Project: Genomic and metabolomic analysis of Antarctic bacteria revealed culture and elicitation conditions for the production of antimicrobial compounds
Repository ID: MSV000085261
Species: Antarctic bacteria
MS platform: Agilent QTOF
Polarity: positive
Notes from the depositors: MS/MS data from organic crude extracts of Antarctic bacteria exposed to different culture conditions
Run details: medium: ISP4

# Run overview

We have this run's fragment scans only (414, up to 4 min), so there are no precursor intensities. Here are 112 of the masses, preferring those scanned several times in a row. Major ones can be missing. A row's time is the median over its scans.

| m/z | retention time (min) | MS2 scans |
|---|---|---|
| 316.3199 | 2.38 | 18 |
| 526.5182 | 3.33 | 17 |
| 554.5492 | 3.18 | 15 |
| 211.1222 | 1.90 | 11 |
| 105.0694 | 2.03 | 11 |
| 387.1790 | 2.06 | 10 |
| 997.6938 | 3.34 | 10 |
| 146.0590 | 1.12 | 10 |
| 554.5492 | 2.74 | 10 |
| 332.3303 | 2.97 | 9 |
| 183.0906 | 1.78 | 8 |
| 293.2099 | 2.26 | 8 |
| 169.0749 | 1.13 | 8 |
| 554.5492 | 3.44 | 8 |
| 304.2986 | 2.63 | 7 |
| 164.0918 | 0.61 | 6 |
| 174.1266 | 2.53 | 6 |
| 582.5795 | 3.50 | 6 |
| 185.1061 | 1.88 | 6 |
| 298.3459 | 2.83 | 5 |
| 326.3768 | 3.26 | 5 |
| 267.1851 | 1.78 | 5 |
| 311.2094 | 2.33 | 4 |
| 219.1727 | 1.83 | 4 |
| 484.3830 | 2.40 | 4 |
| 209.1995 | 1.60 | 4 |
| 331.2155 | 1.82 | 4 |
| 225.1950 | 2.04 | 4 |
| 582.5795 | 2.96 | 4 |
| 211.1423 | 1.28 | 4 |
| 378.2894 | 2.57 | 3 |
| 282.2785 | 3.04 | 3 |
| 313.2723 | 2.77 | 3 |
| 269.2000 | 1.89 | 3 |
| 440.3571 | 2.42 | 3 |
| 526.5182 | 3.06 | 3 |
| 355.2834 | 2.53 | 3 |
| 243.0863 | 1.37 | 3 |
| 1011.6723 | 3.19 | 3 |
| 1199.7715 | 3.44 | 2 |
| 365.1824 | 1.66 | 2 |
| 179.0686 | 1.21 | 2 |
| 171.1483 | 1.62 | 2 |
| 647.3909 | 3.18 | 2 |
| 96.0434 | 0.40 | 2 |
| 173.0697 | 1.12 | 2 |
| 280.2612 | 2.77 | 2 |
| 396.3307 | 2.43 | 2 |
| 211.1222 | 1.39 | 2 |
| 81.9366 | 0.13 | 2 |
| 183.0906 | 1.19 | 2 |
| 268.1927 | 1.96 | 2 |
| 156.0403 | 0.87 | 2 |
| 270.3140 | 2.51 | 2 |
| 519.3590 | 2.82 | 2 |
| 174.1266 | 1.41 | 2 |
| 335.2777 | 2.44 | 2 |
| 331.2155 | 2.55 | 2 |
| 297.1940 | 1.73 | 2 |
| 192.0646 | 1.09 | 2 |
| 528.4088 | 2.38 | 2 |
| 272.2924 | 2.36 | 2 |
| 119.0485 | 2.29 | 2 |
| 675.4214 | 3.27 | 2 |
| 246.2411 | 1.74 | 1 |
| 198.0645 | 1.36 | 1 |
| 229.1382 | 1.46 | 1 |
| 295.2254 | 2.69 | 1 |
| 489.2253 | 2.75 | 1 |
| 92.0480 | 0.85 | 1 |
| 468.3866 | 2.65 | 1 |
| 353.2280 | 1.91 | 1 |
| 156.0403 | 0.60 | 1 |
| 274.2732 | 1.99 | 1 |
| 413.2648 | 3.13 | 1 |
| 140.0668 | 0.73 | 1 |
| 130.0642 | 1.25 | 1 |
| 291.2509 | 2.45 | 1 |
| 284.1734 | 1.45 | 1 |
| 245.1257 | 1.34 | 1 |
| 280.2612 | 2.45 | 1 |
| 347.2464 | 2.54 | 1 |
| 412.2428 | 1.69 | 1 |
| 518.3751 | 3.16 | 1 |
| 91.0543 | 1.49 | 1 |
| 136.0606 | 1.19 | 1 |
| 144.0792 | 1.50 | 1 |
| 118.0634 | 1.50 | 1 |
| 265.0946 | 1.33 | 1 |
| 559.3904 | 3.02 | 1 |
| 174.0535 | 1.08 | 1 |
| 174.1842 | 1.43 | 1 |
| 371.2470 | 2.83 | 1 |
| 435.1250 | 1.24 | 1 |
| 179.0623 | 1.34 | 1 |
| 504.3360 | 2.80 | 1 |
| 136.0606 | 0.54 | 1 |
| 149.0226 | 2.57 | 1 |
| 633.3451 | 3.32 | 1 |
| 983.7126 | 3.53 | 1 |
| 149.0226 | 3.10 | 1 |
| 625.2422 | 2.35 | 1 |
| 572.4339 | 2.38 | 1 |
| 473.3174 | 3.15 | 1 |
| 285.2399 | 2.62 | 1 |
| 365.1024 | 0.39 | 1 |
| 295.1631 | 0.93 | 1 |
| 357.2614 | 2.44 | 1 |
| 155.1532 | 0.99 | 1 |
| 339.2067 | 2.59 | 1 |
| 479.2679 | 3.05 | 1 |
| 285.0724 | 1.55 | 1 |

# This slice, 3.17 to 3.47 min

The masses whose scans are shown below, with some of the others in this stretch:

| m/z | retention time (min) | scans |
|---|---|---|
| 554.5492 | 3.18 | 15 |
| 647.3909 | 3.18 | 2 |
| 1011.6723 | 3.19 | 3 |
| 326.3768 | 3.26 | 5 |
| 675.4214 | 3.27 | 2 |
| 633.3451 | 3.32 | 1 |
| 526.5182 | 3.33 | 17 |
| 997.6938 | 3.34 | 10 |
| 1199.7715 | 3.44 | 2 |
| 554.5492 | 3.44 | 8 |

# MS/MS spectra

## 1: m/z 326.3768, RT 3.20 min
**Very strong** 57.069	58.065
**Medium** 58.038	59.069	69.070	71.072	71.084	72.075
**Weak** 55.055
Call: Ion formula C22H48N+; adduct and structure open. (p = 1.00)

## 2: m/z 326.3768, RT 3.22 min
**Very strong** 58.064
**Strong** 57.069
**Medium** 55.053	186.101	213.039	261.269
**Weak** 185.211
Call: Ion formula C22H48N+; adduct and structure open. (p = 0.99) Likely class: Organonitrogen compounds.

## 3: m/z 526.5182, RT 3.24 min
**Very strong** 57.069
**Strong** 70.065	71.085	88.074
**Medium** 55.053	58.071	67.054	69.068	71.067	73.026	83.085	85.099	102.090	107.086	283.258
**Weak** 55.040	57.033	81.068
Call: Ion formula C33H68NO3+; adduct and structure open. (p = 0.96)

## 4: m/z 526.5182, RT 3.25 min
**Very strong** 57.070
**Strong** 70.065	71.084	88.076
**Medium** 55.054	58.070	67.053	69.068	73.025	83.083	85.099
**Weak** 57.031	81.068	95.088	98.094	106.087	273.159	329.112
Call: Ion formula C33H68NO3+; adduct and structure open. (p = 0.96)

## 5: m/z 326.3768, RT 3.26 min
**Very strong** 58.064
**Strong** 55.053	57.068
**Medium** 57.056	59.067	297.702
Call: Ion formula C22H48N+; adduct and structure open. (p = 0.99) Likely class: Organonitrogen compounds.

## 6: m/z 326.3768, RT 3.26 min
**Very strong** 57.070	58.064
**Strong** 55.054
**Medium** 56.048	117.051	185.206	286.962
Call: Ion formula C22H48N+; adduct and structure open. (p = 1.00) Likely class: Organonitrogen compounds.

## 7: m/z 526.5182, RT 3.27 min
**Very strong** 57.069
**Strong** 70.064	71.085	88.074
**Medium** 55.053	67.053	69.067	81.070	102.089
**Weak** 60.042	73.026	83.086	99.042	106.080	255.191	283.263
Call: Ion formula C33H68NO3+; adduct and structure open. (p = 0.96)

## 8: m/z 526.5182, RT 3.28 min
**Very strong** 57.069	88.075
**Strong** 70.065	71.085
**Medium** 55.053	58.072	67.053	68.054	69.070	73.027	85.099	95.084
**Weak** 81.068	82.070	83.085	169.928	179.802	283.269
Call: Ion formula C33H68NO3+; adduct and structure open. (p = 0.96)

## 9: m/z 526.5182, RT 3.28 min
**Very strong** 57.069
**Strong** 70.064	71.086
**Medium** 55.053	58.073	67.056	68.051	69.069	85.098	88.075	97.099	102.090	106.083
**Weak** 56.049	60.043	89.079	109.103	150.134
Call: Ion formula C33H68NO3+; adduct and structure open. (p = 0.96)

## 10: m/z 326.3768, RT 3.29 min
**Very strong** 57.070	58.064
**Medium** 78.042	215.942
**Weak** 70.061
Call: Ion formula C22H48N+; adduct and structure open. (p = 0.99) Likely class: Organonitrogen compounds.

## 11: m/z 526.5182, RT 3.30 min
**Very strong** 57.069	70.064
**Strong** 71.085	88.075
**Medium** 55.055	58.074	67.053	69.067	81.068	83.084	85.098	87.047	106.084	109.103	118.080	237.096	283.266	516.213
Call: Ion formula C33H68NO3+; adduct and structure open. (p = 0.96)

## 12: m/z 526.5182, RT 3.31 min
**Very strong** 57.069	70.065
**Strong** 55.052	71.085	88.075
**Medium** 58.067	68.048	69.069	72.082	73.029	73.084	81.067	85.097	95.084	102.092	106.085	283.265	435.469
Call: Ion formula C33H68NO3+; adduct and structure open. (p = 0.96)

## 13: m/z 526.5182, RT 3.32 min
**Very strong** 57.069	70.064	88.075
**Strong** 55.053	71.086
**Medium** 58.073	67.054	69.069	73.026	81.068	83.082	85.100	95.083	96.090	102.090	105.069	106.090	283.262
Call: Ion formula C33H68NO3+; adduct and structure open. (p = 0.96)

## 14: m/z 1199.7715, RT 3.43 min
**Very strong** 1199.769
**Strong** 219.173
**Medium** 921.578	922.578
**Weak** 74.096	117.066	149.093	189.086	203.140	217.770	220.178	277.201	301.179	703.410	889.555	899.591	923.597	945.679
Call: [M+Na]+ of C73H108O12: Antioxidant 1010, CC(C)(C)c1cc(CCC(=O)OCC(COC(=O)CCc2cc(C(C)(C)C)c(O)c(C(C)(C)C)c2)(COC(=O)CCc2cc(C(C)(C)C)c(O)c(C(C)(C)C)c2)COC(=O)CCc2cc(C(C)(C)C)c(O)c(C(C)(C)C)c2)cc(C(C)(C)C)c1O. (p = 0.90).
Chance of each structure for C73H108O12 [M+Na]+:
- Antioxidant 1010, CC(C)(C)c1cc(CCC(=O)OCC(COC(=O)CCc2cc(C(C)(C)C)c(O)c(C(C)(C)C)c2)(COC(=O)CCc2cc(C(C)(C)C)c(O)c(C(C)(C)C)c2)COC(=O)CCc2cc(C(C)(C)C)c(O)c(C(C)(C)C)c2)cc(C(C)(C)C)c1O, p=0.90
- not listed, p=0.10

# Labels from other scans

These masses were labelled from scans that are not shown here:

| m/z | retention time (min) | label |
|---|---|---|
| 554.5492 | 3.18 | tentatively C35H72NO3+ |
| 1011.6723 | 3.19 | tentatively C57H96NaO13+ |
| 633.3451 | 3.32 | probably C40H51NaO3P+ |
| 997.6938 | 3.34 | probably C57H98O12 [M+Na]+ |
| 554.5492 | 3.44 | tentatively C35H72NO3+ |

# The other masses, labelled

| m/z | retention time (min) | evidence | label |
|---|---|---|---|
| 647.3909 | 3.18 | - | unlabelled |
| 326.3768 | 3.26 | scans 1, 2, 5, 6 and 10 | C22H48N+ |
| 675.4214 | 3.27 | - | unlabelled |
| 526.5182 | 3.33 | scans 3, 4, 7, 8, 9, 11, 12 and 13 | C33H68NO3+ |
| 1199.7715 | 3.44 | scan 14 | Antioxidant 1010, C73H108O12 [M+Na]+, usually a lab contaminant |